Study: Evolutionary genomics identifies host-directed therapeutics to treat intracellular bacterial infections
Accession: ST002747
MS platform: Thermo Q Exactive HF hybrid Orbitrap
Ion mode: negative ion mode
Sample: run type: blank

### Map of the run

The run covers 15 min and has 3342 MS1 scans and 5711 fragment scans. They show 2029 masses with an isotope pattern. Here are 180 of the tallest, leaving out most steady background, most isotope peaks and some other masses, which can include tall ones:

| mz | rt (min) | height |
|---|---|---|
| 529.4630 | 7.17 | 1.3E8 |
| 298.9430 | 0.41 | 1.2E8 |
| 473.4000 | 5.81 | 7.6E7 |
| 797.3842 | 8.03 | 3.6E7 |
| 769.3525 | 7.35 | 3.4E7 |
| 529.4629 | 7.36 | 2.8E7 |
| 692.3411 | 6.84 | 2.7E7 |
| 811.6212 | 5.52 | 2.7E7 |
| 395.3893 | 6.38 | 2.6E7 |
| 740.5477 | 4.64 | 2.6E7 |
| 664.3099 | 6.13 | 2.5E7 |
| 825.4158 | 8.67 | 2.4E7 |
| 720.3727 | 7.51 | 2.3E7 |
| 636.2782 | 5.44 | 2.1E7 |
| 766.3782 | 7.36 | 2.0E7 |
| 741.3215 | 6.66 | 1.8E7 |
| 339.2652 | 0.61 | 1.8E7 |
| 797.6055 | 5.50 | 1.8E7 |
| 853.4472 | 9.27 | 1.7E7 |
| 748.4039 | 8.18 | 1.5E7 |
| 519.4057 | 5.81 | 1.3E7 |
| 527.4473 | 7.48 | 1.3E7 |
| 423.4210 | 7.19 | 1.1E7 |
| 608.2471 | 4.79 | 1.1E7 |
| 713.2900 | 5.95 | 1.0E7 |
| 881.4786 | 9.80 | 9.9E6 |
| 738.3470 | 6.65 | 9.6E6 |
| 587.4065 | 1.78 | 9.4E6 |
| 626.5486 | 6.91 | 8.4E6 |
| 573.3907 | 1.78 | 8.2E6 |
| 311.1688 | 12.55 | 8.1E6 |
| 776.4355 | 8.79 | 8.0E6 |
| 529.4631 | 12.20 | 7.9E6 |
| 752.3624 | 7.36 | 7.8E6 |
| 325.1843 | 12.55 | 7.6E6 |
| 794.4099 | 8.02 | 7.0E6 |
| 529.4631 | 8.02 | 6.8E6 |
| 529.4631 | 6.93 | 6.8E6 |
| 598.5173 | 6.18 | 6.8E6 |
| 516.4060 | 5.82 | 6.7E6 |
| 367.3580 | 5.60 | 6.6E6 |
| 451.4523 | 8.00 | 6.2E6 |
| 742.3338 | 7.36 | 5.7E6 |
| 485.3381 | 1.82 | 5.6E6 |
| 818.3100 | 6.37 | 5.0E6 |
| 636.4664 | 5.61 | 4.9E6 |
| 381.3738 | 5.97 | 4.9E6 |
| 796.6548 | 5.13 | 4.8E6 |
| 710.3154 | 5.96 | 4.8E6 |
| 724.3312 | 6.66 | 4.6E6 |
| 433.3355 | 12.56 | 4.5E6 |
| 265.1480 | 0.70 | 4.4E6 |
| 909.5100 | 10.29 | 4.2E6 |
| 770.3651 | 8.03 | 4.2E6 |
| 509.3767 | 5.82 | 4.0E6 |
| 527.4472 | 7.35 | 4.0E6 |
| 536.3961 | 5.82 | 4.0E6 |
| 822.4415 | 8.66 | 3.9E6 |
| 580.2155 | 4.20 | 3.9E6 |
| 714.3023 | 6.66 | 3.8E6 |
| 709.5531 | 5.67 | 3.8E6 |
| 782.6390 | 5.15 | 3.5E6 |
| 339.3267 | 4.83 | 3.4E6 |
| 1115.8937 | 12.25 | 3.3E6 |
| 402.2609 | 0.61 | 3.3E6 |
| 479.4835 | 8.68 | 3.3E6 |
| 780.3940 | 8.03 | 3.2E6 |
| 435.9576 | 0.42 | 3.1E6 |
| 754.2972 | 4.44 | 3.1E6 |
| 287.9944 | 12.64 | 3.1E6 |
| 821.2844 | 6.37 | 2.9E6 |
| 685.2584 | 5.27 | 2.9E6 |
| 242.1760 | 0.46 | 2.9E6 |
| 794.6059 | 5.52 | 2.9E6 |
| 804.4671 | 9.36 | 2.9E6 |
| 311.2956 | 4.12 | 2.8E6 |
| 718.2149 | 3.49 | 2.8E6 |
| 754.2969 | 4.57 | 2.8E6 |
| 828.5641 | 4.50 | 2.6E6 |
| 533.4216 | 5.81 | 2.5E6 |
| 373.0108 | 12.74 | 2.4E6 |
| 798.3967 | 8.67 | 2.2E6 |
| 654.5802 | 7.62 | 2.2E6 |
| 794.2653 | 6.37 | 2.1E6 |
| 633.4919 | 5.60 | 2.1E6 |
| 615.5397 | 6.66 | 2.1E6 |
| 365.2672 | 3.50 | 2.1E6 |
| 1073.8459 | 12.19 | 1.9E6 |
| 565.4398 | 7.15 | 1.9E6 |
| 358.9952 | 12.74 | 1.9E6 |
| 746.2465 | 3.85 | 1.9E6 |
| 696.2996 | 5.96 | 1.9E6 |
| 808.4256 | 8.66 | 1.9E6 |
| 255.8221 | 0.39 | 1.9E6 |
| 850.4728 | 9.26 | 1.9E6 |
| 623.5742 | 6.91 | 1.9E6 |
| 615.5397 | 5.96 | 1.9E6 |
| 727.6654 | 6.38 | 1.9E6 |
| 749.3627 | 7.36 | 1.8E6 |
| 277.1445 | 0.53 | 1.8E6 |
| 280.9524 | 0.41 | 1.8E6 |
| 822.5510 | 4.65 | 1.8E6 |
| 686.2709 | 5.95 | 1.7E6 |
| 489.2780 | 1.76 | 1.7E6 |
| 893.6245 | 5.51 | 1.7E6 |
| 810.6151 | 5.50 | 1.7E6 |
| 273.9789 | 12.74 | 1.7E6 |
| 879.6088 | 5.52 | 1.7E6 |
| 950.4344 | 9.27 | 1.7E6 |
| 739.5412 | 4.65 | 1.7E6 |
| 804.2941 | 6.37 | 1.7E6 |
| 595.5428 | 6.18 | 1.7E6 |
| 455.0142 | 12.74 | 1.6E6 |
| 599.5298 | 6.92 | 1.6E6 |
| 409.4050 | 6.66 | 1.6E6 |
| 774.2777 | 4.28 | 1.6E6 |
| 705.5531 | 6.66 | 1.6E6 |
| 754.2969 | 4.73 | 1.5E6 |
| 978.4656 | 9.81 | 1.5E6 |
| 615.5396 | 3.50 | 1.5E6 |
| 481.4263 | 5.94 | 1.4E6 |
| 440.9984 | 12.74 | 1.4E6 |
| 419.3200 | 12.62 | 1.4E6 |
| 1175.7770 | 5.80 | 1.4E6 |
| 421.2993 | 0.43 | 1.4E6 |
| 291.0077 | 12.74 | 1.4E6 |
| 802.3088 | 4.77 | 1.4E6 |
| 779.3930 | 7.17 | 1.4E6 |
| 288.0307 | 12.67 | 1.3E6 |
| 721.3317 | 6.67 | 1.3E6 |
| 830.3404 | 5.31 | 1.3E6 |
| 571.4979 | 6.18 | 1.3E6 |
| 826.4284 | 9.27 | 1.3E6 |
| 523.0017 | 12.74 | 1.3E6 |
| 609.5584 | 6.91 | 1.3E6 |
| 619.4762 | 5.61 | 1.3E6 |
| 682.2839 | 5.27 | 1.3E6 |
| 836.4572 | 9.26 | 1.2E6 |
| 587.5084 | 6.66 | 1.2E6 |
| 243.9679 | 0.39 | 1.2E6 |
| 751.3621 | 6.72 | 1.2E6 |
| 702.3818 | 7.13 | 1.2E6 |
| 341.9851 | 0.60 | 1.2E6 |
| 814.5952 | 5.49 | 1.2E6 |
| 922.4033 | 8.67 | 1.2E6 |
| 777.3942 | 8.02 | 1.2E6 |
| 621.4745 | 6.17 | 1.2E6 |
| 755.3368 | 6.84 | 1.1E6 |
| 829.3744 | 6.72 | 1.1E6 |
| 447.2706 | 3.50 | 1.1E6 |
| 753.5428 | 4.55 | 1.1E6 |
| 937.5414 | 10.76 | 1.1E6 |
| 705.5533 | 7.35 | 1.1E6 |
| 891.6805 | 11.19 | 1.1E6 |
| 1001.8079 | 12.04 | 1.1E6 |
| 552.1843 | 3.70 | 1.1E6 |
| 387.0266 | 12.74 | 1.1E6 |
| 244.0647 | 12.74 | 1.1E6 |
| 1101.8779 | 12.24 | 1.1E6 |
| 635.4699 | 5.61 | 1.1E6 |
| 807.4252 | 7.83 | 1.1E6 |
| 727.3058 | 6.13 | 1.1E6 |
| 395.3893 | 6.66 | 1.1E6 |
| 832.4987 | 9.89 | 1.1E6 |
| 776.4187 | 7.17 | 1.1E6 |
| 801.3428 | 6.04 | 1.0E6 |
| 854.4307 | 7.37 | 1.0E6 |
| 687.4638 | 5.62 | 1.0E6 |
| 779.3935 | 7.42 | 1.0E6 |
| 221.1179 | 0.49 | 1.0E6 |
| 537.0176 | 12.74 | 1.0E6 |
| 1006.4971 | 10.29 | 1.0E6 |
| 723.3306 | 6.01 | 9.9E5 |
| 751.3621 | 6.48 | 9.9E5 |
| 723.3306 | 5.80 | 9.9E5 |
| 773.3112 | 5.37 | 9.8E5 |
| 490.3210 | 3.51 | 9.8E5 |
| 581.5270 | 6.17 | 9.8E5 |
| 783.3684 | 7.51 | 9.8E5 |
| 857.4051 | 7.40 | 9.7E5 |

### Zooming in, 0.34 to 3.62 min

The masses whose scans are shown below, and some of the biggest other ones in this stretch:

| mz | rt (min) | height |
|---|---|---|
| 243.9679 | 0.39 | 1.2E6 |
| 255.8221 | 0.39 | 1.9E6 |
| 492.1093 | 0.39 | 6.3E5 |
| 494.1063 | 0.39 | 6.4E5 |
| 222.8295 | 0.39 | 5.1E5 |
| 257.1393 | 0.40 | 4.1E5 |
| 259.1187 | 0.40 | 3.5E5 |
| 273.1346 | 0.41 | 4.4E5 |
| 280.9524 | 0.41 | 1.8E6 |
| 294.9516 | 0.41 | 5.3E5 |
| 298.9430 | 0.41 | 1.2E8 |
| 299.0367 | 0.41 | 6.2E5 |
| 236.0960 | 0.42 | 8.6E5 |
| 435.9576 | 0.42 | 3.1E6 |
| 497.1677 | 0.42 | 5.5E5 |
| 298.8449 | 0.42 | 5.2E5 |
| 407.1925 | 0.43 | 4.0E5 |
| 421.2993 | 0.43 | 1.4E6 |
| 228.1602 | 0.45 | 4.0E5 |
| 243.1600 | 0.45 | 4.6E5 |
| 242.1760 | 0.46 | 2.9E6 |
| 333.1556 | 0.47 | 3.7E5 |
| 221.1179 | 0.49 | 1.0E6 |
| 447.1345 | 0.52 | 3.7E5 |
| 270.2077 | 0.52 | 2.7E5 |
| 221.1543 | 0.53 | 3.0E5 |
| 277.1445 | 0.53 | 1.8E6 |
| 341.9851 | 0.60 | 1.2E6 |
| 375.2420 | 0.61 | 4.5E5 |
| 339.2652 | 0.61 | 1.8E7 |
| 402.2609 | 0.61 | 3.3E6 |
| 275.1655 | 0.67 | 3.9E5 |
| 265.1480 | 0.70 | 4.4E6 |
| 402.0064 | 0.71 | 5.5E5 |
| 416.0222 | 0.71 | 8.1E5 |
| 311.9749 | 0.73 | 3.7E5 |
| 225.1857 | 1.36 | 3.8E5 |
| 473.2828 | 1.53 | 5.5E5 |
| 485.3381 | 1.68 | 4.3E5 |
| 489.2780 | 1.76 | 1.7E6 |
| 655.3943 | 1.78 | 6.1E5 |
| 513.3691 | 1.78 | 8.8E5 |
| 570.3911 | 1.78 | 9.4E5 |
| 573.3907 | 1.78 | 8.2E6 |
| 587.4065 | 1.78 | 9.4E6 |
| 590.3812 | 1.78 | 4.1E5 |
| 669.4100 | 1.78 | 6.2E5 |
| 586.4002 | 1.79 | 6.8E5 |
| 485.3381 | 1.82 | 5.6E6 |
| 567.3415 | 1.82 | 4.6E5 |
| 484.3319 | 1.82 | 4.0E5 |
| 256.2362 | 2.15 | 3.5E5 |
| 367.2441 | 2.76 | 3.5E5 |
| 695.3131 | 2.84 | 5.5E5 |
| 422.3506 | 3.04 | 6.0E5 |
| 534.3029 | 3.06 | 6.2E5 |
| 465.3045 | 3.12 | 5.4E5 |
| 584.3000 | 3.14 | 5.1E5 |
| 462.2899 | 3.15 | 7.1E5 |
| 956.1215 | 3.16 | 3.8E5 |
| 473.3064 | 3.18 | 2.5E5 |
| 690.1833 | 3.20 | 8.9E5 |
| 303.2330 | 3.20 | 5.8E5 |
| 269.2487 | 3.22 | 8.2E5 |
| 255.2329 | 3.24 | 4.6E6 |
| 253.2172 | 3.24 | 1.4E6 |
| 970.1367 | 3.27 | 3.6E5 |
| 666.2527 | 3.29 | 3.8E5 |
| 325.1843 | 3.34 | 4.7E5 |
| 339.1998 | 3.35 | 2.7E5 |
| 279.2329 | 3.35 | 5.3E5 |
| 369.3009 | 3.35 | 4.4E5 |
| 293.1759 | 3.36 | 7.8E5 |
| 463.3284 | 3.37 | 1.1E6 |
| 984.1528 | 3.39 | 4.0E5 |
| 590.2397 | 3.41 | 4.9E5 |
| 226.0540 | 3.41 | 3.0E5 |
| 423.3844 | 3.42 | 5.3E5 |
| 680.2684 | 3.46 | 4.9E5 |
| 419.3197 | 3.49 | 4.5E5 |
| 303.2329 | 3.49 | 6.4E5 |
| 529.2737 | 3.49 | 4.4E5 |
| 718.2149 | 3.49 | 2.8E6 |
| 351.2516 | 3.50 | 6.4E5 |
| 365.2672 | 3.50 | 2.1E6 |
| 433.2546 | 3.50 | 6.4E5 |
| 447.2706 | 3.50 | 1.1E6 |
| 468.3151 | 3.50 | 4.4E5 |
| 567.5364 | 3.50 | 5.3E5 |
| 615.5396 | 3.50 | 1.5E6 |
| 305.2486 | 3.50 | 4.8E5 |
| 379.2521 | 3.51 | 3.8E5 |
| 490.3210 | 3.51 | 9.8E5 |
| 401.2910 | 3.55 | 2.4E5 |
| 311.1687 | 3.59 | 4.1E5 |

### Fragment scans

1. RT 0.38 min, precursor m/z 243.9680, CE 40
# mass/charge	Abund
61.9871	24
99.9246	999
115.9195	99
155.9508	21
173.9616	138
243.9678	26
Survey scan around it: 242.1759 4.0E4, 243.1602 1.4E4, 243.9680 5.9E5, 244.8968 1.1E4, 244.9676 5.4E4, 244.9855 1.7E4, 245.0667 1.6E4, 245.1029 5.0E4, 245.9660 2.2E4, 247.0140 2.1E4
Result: Likely inorganic or metal-containing ion. Confidence 0.80.

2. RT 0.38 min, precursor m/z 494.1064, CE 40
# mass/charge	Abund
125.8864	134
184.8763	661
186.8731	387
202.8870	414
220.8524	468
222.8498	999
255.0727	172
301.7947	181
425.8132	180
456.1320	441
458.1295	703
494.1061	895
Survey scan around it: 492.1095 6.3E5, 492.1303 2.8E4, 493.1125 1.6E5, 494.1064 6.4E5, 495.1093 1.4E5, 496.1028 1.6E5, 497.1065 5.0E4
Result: Likely inorganic or metal-containing ion. Confidence 0.80.

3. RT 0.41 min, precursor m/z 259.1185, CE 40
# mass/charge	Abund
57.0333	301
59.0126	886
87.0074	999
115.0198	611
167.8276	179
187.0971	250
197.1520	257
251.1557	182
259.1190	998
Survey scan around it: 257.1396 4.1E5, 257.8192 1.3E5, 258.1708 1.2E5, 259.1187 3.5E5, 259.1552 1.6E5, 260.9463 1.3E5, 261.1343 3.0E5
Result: Best ion formula, uncertain: C12H19O6-. The call may need more than this one scan.

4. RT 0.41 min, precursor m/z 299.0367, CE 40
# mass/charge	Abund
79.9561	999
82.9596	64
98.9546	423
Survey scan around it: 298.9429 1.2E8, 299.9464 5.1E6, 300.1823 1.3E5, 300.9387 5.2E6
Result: Likely inorganic or metal-containing ion. Confidence 0.80. The spectrum may be mixed.

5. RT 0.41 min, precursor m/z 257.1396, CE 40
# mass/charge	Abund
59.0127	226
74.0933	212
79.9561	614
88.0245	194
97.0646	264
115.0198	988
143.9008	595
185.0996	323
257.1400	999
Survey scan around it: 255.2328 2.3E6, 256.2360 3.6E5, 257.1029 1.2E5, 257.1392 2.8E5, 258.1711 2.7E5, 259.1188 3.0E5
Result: Best ion formula, uncertain: C13H21O5-.

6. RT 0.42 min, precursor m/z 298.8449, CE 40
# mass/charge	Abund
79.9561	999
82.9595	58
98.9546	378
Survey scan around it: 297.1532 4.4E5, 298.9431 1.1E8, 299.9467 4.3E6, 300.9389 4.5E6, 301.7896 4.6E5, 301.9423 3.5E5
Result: Likely inorganic or metal-containing ion. Confidence 0.80.

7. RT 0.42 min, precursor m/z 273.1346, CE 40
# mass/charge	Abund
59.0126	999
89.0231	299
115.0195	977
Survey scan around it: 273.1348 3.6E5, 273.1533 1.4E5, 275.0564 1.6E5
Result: Best ion formula, uncertain: C13H21O6-. Another ion of the same compound would help confirm this.

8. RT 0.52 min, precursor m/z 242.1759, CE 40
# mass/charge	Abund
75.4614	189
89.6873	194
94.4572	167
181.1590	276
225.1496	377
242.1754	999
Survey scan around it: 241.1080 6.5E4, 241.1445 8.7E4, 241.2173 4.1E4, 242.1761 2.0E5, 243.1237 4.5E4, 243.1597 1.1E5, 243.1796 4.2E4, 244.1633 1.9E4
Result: Likely formula C13H25NO3 ([M-H]-, ion C13H24NO3-). Confidence 0.99. Likely class: Fatty Acyls.
Chance of each structure for C13H25NO3 [M-H]-: 13-amino-13-oxotridecanoic acid, NC(=O)CCCCCCCCCCCC(=O)O (in silico): 0.17; none of these: 0.83
Peak assignments: 181.1590 C12H21O- (CH3NO2 lost); 225.1496 C13H21O3- (NH3 lost); 242.1754 precursor

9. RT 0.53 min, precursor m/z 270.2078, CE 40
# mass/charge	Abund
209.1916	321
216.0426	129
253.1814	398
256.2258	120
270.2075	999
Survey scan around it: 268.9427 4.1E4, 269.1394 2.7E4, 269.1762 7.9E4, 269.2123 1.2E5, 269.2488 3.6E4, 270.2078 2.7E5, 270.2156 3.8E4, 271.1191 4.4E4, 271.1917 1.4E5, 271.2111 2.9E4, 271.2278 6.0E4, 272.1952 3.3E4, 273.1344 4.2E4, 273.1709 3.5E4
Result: Ion formula C15H28NO3-; adduct and structure open. Confidence 0.98.
Peak assignments: 209.1916 C14H25O- (CH3NO2 lost); 253.1814 C15H25O3- (NH3 lost); 270.2075 precursor

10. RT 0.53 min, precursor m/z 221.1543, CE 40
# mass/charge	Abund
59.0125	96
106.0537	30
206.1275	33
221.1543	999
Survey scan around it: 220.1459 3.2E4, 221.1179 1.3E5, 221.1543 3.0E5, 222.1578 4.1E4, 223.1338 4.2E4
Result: Best ion formula, uncertain: C14H21O2-.

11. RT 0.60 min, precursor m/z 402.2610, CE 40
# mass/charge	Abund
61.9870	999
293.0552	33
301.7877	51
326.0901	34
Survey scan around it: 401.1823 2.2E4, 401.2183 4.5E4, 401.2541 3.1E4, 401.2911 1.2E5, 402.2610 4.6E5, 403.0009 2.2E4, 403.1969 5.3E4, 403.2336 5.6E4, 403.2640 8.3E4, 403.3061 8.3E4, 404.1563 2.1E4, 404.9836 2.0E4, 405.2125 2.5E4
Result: Best ion formula, uncertain: C19H36N3O6-.

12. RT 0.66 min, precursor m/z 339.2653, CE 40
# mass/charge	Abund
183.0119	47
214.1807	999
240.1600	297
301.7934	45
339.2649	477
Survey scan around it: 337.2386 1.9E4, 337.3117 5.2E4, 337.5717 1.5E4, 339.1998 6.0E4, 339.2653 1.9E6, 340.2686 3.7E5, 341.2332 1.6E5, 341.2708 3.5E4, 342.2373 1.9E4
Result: Likely CUDA (internal standard), O=C(O)CCCCCCCCCCCNC(=O)NC1CCCCC1 or a close isomer (C19H36N2O3, [M-H]-). Confidence 0.75.
Peak assignments: 214.1807 C12H24NO2- (C7H11NO lost); 240.1600 C13H22NO3- (C6H13N lost); 339.2649 precursor

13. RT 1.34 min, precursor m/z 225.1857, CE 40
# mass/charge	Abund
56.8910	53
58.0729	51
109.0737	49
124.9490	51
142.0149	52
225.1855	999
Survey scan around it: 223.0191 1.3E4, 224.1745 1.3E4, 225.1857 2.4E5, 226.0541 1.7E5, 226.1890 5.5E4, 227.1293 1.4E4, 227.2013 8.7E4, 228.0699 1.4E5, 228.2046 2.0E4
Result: Best ion formula, uncertain: C14H25O2-.

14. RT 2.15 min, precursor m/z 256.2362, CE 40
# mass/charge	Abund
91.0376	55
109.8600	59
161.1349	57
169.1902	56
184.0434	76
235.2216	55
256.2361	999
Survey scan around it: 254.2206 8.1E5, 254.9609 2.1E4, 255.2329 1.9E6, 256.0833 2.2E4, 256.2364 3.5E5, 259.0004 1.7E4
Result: Best ion formula, uncertain: C16H31O2-. The selected precursor is its M+1 isotope peak.

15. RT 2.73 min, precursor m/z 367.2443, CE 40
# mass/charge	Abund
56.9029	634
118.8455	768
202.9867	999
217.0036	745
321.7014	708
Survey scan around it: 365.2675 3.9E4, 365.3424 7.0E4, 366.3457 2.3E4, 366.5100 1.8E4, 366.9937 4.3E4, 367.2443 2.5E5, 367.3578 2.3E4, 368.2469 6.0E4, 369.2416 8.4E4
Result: Best ion formula, uncertain: C19H40ClO2S-. Another ion of the same compound would help confirm this. Much of the strong signal is not assigned to this ion.

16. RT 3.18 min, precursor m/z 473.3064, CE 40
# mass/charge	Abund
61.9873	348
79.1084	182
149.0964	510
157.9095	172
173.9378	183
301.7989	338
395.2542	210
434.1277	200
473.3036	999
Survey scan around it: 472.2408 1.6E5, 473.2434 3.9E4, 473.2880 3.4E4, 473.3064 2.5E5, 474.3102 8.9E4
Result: Ion formula C32H41O3-; adduct and structure open. This scan alone may not settle the call. Much of the strong signal is not assigned to this ion.

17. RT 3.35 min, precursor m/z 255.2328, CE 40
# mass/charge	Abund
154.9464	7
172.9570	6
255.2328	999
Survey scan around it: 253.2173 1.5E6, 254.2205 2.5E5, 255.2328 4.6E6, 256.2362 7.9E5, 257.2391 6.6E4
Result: Likely formula C16H32O2 ([M-H]-, ion C16H31O2-).

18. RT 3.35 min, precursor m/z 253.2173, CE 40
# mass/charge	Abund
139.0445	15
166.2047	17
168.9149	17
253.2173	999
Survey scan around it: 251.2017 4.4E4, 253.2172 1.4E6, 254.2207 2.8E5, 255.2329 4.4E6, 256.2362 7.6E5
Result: Best ion formula, uncertain: C16H29O2-.

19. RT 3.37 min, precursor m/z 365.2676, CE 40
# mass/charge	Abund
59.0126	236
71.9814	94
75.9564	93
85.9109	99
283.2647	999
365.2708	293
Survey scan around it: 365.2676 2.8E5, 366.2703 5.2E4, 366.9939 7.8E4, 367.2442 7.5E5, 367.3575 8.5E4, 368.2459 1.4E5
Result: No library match. Ranked ion formulas (unconfirmed): C20H36F3O2- 0.10.

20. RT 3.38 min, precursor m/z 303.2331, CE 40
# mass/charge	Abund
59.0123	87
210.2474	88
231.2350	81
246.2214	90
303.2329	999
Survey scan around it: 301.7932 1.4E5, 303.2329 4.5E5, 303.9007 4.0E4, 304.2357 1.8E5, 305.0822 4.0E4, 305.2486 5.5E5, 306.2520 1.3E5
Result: Best ion formula, uncertain: C20H31O2-.

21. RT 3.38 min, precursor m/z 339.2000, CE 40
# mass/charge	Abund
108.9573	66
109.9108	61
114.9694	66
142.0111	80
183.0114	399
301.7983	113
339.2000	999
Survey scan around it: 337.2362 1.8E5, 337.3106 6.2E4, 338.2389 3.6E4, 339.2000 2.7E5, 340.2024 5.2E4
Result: Best ion formula, uncertain: C19H31O3S-. Confidence 0.52.
Chance of each structure for C19H32O3S [M-H]-: 4-tridecan-3-ylbenzenesulfonic acid, CCCCCCCCCCC(CC)c1ccc(S(=O)(=O)O)cc1: 0.10; none of these: 0.90
Peak assignments: 183.0114 C8H7O3S- (C11H24 lost); 339.2000 precursor

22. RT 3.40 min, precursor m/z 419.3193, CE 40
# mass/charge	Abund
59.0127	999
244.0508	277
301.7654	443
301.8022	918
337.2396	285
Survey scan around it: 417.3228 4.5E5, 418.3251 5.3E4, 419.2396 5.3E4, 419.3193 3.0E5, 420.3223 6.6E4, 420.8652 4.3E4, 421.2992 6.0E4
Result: Best ion formula, uncertain: C23H45O6-. The selected precursor is its M+2 isotope peak.

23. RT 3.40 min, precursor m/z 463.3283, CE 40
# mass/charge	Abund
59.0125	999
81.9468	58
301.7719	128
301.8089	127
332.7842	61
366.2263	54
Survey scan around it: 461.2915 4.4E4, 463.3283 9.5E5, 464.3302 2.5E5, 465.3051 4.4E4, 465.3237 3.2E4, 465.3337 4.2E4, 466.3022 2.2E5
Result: Best ion formula, uncertain: C24H47O8-. This scan alone may not settle the call.

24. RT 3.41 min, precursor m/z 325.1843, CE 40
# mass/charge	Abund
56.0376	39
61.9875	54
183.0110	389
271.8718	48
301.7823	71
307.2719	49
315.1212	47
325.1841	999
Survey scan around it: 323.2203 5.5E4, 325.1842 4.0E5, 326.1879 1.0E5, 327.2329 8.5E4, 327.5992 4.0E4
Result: Ion formula C18H29O3S-; adduct and structure open. This scan alone may not settle the call.

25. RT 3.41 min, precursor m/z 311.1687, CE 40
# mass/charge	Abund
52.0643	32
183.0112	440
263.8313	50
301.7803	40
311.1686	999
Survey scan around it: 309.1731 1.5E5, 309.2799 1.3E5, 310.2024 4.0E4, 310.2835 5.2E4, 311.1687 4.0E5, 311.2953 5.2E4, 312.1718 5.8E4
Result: Likely formula C17H28O3S ([M-H]-, ion C17H27O3S-). Confidence 0.93. Likely class: Benzene and substituted derivatives. This scan alone may not settle the call.
Chance of each structure for C17H28O3S [M-H]-: 4-undecan-3-ylbenzenesulfonic acid, CCCCCCCCC(CC)c1ccc(S(=O)(=O)O)cc1: 0.12; 4-undecan-6-ylbenzenesulfonic acid, CCCCCC(CCCCC)c1ccc(S(=O)(=O)O)cc1: 0.10; C11-LAS, CCCCCCC(CCCC)c1ccc(S(=O)(=O)O)cc1: 0.06; 4-undecan-2-ylbenzenesulfonic acid, CCCCCCCCCC(C)c1ccc(S(=O)(=O)O)cc1: 0.06; none of these: 0.66
Peak assignments: 183.0112 C8H7O3S- (C9H20 lost); 311.1686 precursor

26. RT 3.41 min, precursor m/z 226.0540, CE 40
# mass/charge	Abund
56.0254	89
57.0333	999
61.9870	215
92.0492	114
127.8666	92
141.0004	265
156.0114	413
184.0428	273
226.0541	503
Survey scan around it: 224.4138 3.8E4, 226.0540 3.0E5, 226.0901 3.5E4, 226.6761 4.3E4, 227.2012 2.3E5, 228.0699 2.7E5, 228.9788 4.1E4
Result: Ion formula C10H12NO3S-; adduct and structure open. This scan alone may not settle the call.

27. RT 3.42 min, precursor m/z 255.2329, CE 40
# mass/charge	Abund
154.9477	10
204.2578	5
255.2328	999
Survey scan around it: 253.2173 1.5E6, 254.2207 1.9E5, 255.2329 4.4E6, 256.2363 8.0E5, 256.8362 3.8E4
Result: Best ion formula, uncertain: C16H31O2-. This scan alone may not settle the call.

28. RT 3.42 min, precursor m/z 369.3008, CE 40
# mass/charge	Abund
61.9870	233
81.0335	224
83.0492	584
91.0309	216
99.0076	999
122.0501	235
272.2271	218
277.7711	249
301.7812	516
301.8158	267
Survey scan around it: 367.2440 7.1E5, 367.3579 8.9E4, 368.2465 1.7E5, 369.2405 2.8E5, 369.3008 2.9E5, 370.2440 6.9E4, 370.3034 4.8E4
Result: Ion formula C22H41O4-; adduct and structure open. This scan alone may not settle the call. Much of the strong signal is not assigned to this ion.

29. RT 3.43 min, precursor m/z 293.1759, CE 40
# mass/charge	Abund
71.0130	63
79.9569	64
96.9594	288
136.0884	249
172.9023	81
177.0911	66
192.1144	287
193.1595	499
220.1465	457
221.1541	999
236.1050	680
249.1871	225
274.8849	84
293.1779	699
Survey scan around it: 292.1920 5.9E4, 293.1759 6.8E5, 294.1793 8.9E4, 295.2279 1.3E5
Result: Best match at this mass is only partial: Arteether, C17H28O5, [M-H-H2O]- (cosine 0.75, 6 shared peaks). Ranked ion formulas (unconfirmed): C17H25O4- 0.88. Assuming C17H25O4-: fragment formulas: 221.1541 C14H21O2-, 193.1595 C13H21O-, 71.0130 C3H3O2-. Losses from the precursor: CO2 to 249.1871.

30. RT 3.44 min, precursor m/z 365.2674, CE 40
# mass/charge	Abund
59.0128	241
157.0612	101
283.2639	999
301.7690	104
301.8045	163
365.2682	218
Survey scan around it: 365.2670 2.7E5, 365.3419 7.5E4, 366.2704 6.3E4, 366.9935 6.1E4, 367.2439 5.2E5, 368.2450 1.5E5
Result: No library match. No confident formula.

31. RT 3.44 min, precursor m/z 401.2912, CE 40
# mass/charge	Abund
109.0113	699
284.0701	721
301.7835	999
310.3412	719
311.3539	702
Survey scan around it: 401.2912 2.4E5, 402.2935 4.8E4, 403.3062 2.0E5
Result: Best ion formula, uncertain: C22H41O6-. This scan alone may not settle the call. Much of the strong signal is not assigned to this ion.

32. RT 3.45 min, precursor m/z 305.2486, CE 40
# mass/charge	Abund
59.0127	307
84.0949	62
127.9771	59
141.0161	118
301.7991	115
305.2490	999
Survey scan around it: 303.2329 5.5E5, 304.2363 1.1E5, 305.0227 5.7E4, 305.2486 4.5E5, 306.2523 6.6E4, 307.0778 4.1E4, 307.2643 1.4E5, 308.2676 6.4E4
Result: Best ion formula, uncertain: C20H33O2-.

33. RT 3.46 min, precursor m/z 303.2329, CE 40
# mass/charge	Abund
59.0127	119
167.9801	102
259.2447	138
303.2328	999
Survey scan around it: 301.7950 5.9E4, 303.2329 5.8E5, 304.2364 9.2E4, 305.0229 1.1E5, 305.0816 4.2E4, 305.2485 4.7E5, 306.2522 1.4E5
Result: Best ion formula, uncertain: C20H31O2-.

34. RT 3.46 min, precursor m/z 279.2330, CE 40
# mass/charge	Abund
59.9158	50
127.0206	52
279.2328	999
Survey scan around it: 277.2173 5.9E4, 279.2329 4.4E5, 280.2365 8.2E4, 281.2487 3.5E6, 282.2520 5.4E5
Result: Best ion formula, uncertain: C18H31O2-. This scan alone may not settle the call.

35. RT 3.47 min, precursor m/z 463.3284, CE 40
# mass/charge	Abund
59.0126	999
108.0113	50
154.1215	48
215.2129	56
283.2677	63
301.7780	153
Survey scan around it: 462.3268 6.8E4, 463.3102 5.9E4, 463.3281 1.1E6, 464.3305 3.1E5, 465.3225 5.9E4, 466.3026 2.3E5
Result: Best ion formula, uncertain: C24H47O8-.

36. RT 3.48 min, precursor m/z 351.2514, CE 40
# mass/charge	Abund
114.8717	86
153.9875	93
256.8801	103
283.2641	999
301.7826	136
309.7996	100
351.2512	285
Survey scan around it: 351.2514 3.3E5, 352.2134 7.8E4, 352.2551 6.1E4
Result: Ion formula C19H36NaO4-; adduct and structure open. Confidence 0.93. Likely class: Fatty Acyls. Another ion of the same compound would help confirm this.
Peak assignments: 283.2641 C18H35O2- (CHNaO2 lost); 351.2512 precursor

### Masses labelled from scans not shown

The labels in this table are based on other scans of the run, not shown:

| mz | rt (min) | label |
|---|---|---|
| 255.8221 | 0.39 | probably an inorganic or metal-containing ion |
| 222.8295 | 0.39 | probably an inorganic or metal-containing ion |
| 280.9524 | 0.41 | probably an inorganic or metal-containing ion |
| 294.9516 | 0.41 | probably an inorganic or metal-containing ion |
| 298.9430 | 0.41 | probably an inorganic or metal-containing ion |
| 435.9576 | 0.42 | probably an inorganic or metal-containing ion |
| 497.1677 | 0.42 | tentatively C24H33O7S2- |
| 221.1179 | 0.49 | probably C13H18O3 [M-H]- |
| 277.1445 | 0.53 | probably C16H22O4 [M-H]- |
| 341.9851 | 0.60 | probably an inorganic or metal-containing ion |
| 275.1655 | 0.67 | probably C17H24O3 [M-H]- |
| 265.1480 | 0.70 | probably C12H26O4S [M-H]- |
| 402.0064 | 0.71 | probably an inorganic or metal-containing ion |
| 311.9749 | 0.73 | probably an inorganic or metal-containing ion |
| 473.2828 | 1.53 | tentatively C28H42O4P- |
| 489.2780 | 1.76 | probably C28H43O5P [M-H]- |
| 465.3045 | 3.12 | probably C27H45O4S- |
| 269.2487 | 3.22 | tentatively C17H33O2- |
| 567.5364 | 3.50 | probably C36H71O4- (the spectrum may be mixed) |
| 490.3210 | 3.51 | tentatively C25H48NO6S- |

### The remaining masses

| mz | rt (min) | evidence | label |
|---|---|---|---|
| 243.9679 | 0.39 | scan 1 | probably an inorganic or metal-containing ion |
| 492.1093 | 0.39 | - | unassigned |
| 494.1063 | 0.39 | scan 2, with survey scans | probably an isotope peak of 492.1093 |
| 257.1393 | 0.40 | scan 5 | tentatively C13H21O5- |
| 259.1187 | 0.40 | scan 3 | tentatively C12H19O6- |
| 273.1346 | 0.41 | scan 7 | tentatively C13H21O6- |
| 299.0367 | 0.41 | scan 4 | probably an inorganic or metal-containing ion |
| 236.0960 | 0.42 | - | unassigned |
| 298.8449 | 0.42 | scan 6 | probably an inorganic or metal-containing ion |
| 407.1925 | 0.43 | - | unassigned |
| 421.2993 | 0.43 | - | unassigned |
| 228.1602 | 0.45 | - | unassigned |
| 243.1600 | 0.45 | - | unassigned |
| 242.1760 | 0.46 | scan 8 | probably C13H25NO3 [M-H]- |
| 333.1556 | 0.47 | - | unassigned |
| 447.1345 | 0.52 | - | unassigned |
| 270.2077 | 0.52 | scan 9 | C15H28NO3- |
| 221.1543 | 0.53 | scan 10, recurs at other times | tentatively C14H21O2- (perhaps background, or a peak's tail) |
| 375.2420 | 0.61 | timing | probably [M+Cl]- of the molecule that gives 339.2652 (likely CUDA (internal standard) or an isomer), often an added standard |
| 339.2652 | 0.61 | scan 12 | likely CUDA (internal standard) or an isomer, C19H36N2O3 [M-H]-, often an added standard |
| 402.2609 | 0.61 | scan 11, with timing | probably [M+NO3]- of the molecule that gives 339.2652 (likely CUDA (internal standard) or an isomer), often an added standard |
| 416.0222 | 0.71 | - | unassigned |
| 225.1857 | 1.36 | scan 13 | tentatively C14H25O2- |
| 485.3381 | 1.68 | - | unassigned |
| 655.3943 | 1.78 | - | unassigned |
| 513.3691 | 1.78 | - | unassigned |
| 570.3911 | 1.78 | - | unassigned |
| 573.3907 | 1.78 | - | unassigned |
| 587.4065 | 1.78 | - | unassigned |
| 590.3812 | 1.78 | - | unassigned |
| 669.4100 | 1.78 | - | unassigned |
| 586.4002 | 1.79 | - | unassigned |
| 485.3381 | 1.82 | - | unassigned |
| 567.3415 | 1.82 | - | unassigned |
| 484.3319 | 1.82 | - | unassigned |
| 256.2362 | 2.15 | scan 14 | perhaps an isotope peak of C16H31O2- |
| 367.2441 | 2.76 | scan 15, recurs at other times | tentatively C19H40ClO2S- (the spectrum may be mixed) (perhaps background, or a peak's tail) |
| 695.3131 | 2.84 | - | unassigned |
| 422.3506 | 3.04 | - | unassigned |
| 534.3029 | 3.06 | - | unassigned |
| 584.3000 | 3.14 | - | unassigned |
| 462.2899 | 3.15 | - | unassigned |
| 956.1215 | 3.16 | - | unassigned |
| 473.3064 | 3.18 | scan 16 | probably C32H41O3- (the spectrum may be mixed) |
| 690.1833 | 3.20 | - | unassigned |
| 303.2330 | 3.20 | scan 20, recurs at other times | tentatively C20H31O2- (perhaps background, or a peak's tail) |
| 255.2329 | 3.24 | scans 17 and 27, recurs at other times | probably C16H32O2 [M-H]- (perhaps background, or a peak's tail) |
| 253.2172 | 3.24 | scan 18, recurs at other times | tentatively C16H29O2- (perhaps background, or a peak's tail) |
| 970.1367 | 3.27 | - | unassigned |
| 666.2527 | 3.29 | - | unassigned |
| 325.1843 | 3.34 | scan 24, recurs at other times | probably C18H29O3S- (perhaps background, or a peak's tail) |
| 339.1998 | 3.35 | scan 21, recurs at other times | tentatively C19H31O3S- (perhaps background, or a peak's tail) |
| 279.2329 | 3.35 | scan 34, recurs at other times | tentatively C18H31O2- (perhaps background, or a peak's tail) |
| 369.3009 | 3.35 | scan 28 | probably C22H41O4- (the spectrum may be mixed) |
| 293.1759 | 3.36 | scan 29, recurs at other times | unassigned (perhaps background, or a peak's tail) |
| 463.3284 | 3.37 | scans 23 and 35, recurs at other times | tentatively C24H47O8- (perhaps background, or a peak's tail) |
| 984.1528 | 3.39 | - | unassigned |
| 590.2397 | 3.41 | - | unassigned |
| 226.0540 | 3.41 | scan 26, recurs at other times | probably C10H12NO3S- (perhaps background, or a peak's tail) |
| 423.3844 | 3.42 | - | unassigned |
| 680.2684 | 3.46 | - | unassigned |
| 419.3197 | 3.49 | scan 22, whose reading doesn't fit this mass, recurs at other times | unassigned (perhaps background, or a peak's tail) |
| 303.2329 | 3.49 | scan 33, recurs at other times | tentatively C20H31O2- (perhaps background, or a peak's tail) |
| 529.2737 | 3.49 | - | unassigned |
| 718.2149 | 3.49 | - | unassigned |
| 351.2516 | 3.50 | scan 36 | probably C19H36NaO4- |
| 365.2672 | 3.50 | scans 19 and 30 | unassigned |
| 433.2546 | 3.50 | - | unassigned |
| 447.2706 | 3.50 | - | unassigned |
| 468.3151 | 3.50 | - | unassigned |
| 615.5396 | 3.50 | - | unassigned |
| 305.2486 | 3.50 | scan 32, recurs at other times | tentatively C20H33O2- (perhaps background, or a peak's tail) |
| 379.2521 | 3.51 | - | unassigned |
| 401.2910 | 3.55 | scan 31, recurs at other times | tentatively C22H41O6- (the spectrum may be mixed) (perhaps background, or a peak's tail) |
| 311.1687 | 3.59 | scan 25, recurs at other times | probably C17H28O3S [M-H]- (perhaps background, or a peak's tail) |

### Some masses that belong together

- At 0.61 min, 3 masses probably come from one molecule, likely CUDA (internal standard) or an isomer (C19H36N2O3), often an added standard: 339.2652 [M-H]-, 375.2420 [M+Cl]- and 402.2609 [M+NO3]-.